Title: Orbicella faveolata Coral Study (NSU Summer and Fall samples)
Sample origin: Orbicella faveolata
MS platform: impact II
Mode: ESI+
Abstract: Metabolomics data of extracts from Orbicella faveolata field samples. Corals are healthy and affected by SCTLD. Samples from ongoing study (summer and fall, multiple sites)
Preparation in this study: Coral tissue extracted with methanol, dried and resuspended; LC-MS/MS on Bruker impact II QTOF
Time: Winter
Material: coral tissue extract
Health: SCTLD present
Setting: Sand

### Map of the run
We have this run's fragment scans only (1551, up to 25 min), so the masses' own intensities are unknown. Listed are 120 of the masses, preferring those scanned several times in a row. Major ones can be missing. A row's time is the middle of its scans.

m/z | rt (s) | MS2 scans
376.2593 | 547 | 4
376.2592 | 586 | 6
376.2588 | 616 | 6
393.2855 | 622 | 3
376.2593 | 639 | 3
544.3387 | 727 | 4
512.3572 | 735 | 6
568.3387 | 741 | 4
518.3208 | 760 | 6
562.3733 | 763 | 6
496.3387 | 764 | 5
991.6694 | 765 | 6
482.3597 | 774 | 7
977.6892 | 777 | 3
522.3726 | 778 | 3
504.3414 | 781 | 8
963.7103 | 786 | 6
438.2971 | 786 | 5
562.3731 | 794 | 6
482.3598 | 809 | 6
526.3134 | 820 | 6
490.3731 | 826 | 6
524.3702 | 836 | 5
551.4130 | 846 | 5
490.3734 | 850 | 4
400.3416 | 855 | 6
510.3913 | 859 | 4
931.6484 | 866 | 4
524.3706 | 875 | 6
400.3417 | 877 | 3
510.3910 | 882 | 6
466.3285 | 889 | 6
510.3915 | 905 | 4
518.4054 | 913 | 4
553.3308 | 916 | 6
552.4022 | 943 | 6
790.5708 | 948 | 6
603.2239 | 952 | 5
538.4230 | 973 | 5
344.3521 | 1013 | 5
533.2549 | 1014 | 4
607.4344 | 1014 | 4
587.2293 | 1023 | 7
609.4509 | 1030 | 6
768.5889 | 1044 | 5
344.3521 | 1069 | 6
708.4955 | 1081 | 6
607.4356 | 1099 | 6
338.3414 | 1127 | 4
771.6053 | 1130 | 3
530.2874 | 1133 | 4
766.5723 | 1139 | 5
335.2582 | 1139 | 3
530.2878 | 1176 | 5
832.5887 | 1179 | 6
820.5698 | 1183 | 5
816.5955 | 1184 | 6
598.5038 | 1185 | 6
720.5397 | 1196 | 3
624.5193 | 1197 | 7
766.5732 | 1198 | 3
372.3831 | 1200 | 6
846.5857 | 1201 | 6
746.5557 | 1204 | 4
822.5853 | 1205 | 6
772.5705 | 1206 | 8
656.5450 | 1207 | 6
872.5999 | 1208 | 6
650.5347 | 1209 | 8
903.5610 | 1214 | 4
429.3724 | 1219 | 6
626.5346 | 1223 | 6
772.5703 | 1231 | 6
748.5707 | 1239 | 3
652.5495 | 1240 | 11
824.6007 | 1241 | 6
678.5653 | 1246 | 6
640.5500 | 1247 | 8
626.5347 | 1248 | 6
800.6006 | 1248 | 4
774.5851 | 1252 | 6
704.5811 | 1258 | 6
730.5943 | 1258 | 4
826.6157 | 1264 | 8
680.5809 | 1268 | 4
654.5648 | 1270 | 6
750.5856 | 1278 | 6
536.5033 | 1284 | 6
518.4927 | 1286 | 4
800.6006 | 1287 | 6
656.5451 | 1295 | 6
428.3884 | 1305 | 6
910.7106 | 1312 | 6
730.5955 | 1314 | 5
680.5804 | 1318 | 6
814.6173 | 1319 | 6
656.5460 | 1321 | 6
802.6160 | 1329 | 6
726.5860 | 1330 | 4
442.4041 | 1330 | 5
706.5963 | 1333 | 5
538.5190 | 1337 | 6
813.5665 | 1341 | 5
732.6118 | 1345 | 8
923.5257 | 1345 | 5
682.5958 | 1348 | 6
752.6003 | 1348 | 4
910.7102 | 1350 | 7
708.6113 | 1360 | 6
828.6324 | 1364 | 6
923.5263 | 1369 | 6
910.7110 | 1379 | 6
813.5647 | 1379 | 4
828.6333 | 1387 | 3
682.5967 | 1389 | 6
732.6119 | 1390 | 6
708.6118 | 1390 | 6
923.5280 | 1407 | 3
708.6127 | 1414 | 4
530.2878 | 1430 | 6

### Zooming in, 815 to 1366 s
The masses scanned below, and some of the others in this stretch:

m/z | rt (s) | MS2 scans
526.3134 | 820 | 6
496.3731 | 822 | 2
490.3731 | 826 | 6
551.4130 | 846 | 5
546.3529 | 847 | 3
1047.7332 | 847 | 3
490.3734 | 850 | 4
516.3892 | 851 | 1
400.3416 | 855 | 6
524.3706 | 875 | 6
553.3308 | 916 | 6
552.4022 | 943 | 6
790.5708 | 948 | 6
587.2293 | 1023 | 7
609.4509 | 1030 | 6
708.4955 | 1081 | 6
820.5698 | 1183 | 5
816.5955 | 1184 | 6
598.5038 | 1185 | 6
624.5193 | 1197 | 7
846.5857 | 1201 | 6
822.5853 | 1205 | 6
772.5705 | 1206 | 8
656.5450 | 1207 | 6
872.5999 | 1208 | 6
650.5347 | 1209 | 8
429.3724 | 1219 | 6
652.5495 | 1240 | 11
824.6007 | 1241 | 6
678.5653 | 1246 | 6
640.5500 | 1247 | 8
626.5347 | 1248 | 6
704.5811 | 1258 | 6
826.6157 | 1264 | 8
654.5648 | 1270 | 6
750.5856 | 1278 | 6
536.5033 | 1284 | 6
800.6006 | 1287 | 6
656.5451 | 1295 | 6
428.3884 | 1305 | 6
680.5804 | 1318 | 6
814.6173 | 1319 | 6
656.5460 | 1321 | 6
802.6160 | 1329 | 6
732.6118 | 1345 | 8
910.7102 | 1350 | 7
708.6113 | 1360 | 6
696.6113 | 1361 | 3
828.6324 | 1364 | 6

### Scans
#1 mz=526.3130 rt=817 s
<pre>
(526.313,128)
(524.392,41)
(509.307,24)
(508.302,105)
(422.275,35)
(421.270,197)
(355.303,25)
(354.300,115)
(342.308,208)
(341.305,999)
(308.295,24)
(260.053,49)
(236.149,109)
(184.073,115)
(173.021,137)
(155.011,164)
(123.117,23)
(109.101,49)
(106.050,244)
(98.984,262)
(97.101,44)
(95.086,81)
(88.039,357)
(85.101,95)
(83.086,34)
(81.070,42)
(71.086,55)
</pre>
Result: Tentatively the lipid LPS 18:0 (C24H48NO9P, [M+H]+). (p = 0.67).
Peak formulas, by exact mass: m/z 71.086 C5H11+; m/z 81.070 C6H9+; m/z 85.101 C6H13+; m/z 88.039 C3H6NO2+; m/z 95.086 C7H11+; m/z 97.101 C7H13+; m/z 98.984 H4O4P+; m/z 106.050 C3H8NO3+; m/z 109.101 C8H13+; m/z 155.011 C3H8O5P+; m/z 173.021 C3H10O6P+; m/z 236.149 C10H22NO5+; m/z 260.053 C6H15NO8P+; m/z 341.305 C21H41O3+; m/z 354.300 C21H40NO3+; m/z 421.270 C21H42O6P+; m/z 508.302 C24H47NO8P+; m/z 526.313 precursor

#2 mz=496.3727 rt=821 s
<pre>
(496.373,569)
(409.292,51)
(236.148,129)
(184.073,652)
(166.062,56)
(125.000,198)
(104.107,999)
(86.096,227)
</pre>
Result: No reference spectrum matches. Formula: undetermined. By mass alone: 104.107 C5H14NO+, 86.096 C5H12N+.

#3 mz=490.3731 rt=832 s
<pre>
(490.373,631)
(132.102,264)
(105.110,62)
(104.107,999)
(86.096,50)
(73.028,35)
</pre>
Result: [M+H]+ of C26H51NO7; probably LDGCC 16:0, CCCCCCCCCCCCCCCC(=O)OCC(O)COC(OCC[N+](C)(C)C)C(=O)[O-] or a near isomer. (p = 0.84).
Peak formulas, by exact mass: m/z 86.096 C5H12N+; m/z 104.107 C5H14NO+; m/z 132.102 C6H14NO2+; m/z 490.373 precursor

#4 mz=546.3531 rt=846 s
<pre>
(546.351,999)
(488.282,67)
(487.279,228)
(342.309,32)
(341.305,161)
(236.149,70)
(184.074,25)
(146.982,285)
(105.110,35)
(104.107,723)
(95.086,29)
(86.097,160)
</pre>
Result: Ion C26H54NNaO7P+, likely [M+Na]+ of C26H54NO7P; structure open. (p = 0.96). Class: Glycerophospholipids.
Peak formulas, by exact mass: m/z 86.097 C5H12N+; m/z 95.086 C7H11+; m/z 104.107 C5H14NO+; m/z 146.982 C2H5NaO4P+; m/z 341.305 C21H41O3+; m/z 487.279 C23H45NaO7P+; m/z 546.351 precursor

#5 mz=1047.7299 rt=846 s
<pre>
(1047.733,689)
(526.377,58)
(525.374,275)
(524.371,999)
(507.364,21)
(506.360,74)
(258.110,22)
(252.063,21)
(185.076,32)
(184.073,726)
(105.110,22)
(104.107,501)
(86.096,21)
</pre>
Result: Comes out with scan 4, and together they fit one molecule, C26H54NO7P, as [M+Na]+ there and [2M+H]+ here. That would make the ion C52H109N2O14P2+.

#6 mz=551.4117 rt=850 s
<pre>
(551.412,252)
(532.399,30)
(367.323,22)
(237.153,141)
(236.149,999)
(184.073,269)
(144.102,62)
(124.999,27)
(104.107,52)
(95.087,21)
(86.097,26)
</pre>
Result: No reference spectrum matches. Formula: undetermined. By mass alone: 144.102 C7H14NO2+, 104.107 C5H14NO+.

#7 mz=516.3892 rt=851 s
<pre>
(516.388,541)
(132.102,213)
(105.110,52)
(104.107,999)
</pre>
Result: [M+H]+ of C28H53NO7; a weak lead is LDGCC 18:1, CCCCCCCCC=CCCCCCCCC(=O)OCC(O)COC(OCC[N+](C)(C)C)C(=O)[O-] or something close to it. A better scan would help confirm this. (p = 0.59).
Peak formulas, by exact mass: m/z 104.107 C5H14NO+; m/z 132.102 C6H14NO2+; m/z 516.388 precursor

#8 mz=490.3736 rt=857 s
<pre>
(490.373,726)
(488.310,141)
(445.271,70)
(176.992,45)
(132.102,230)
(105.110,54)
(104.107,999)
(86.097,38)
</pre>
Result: [M+H]+ of C26H51NO7; probably LDGCC 16:0, CCCCCCCCCCCCCCCC(=O)OCC(O)COC(OCC[N+](C)(C)C)C(=O)[O-] or a near isomer. (p = 0.82).
Peak formulas, by exact mass: m/z 104.107 C5H14NO+; m/z 132.102 C6H14NO2+; m/z 490.373 precursor

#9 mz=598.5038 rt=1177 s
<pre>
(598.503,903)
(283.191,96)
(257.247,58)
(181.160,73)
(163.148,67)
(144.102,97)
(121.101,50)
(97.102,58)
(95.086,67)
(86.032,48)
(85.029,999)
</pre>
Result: Tentative composition C35H68NO6+. (p = 0.64).
Peak formulas, by exact mass: m/z 85.029 C4H5O2+; m/z 95.086 C7H11+; m/z 97.102 C7H13+; m/z 121.101 C9H13+; m/z 144.102 C7H14NO2+; m/z 163.148 C12H19+; m/z 181.160 C12H21O+; m/z 257.247 C16H33O2+; m/z 283.191 C16H27O4+; m/z 598.503 precursor

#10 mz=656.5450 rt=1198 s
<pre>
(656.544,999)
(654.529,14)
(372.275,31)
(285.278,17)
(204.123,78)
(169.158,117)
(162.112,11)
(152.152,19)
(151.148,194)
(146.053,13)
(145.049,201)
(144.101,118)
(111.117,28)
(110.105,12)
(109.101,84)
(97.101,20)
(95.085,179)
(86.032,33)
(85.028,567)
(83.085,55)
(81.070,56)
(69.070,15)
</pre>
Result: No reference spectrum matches. Formula: undetermined. By mass alone: 151.148 C11H19+, 109.101 C8H13+, 95.085 C7H11+, 85.028 C4H5O2+, 83.085 C6H11+, 81.070 C6H9+.

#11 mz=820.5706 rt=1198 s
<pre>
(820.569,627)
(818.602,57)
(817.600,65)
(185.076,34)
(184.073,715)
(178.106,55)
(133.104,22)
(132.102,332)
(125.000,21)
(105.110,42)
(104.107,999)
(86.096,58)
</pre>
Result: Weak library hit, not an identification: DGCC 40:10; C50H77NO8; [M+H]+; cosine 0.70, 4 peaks. Formula: undetermined. By mass alone: 104.107 C5H14NO+, 86.096 C5H12N+.

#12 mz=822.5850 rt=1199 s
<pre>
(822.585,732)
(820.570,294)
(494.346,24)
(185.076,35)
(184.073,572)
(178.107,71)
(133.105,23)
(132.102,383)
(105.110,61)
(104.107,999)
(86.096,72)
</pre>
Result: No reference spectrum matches. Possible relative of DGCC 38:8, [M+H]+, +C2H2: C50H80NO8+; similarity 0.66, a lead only. Formula: undetermined. By mass alone: 104.107 C5H14NO+, 86.096 C5H12N+.

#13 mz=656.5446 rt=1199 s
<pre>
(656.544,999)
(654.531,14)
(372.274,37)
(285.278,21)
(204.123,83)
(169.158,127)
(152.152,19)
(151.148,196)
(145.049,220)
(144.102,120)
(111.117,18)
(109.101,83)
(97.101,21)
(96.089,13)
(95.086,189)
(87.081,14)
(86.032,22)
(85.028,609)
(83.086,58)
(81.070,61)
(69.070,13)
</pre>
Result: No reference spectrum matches. Formula: undetermined. By mass alone: 151.148 C11H19+, 144.102 C7H14NO2+, 109.101 C8H13+, 95.086 C7H11+, 85.028 C4H5O2+, 83.086 C6H11+, 81.070 C6H9+.

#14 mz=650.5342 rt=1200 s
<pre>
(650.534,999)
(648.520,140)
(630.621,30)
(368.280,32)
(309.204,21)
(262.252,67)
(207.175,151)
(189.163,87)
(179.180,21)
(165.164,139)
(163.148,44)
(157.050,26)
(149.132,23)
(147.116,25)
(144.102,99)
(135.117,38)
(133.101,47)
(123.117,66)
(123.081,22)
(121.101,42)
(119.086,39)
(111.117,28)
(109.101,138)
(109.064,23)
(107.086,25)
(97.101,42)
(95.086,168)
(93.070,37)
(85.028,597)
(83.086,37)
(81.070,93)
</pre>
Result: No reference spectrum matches. Candidate ion formulas, none certain: C39H72NO6+ 0.85. Under C39H72NO6+: assigned ions: 368.280 C21H38NO4+, 262.252 C18H32N+, 207.175 C14H23O+, 189.163 C14H21+, 165.164 C12H21+, 163.148 C12H19+, 157.050 C7H9O4+, 135.117 C10H15+, 133.101 C10H13+, 123.117 C9H15+, 121.101 C9H13+, 119.086 C9H11+, 111.117 C8H15+, 109.101 C8H13+, 107.086 C8H11+, 97.101 C7H13+, 95.086 C7H11+, 93.070 C7H9+, 85.028 C4H5O2+, 83.086 C6H11+, 81.070 C6H9+.

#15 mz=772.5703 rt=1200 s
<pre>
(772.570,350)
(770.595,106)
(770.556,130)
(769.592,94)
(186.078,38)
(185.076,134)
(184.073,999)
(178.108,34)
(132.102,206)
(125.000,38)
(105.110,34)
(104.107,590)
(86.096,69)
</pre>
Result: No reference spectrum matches. Formula: undetermined. By mass alone: 132.102 C6H14NO2+, 104.107 C5H14NO+, 86.096 C5H12N+.

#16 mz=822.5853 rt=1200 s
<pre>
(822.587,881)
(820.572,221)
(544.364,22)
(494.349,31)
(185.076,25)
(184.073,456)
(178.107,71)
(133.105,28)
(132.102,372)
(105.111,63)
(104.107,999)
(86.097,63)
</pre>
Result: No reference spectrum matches. Formula: undetermined. By mass alone: 132.102 C6H14NO2+, 104.107 C5H14NO+, 86.097 C5H12N+.

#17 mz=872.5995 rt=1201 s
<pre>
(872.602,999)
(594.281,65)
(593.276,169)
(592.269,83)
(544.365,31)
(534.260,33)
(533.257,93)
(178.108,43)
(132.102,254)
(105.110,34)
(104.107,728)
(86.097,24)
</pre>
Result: Tentative composition C54H82NO8+.
Peak formulas, by exact mass: m/z 104.107 C5H14NO+; m/z 132.102 C6H14NO2+; m/z 178.108 C7H16NO4+; m/z 544.365 C32H50NO6+; m/z 872.602 precursor

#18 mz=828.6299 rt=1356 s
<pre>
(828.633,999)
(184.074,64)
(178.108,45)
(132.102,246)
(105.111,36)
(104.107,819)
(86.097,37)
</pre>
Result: Tentative composition C50H86NO8+.
Peak formulas, by exact mass: m/z 86.097 C5H12N+; m/z 104.107 C5H14NO+; m/z 132.102 C6H14NO2+; m/z 178.108 C7H16NO4+; m/z 828.633 precursor

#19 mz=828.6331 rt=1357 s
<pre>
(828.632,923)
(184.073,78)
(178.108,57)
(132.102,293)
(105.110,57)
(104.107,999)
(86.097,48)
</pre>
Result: Tentative composition C50H86NO8+.
Peak formulas, by exact mass: m/z 86.097 C5H12N+; m/z 104.107 C5H14NO+; m/z 132.102 C6H14NO2+; m/z 178.108 C7H16NO4+; m/z 828.632 precursor

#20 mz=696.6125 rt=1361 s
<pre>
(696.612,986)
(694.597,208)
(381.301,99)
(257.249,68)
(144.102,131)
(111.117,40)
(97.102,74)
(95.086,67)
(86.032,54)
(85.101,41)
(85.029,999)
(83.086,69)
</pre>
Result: Level 4: C42H82NO6+.
Peak formulas, by exact mass: m/z 83.086 C6H11+; m/z 85.029 C4H5O2+; m/z 85.101 C6H13+; m/z 95.086 C7H11+; m/z 97.102 C7H13+; m/z 111.117 C8H15+; m/z 257.249 C16H33O2+; m/z 381.301 C23H41O4+; m/z 696.612 precursor

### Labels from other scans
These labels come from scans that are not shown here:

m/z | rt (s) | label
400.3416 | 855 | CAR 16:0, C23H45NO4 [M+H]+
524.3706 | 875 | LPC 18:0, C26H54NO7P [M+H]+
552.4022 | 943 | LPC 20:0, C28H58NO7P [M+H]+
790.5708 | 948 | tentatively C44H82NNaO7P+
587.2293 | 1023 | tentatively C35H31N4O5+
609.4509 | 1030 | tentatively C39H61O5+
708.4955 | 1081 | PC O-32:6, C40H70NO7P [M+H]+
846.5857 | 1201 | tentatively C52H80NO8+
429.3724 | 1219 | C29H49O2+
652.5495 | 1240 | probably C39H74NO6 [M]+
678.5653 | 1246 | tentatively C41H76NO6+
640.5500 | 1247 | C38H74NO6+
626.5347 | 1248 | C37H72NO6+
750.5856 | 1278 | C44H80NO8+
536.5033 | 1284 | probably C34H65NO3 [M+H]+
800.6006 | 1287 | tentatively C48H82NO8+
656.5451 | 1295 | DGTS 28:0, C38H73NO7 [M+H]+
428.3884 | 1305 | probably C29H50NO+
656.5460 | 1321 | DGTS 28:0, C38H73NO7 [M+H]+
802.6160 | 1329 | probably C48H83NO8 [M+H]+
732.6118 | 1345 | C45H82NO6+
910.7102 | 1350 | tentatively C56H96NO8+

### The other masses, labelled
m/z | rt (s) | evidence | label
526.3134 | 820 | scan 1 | tentatively LPS 18:0, C24H48NO9P [M+H]+
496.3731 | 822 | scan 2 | unassigned
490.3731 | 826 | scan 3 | likely LDGCC 16:0 or an isomer, C26H51NO7 [M+H]+
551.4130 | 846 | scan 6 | unassigned
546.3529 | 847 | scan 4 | probably C26H54NO7P [M+Na]+
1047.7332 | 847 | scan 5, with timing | probably [2M+H]+ of the molecule that gives 546.3529 (C26H54NO7P)
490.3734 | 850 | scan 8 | likely LDGCC 16:0 or an isomer, C26H51NO7 [M+H]+
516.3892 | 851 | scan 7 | tentatively LDGCC 18:1 or an isomer, C28H53NO7 [M+H]+
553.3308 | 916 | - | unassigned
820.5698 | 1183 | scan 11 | unassigned
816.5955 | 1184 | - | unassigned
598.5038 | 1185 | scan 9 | tentatively C35H68NO6+
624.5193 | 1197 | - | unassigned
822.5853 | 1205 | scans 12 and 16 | unassigned
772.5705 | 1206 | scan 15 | unassigned
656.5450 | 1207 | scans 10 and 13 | unassigned
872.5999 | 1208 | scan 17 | tentatively C54H82NO8+
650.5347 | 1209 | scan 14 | unassigned
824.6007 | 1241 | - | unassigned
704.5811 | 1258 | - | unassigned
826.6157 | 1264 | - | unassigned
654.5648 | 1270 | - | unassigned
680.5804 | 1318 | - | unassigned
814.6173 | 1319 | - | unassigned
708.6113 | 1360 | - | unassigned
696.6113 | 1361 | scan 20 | C42H82NO6+
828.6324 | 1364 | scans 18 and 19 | tentatively C50H86NO8+

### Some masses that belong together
- At 847 s, 2 masses probably come from one molecule, C26H54NO7P: 546.3529 [M+Na]+ and 1047.7332 [2M+H]+.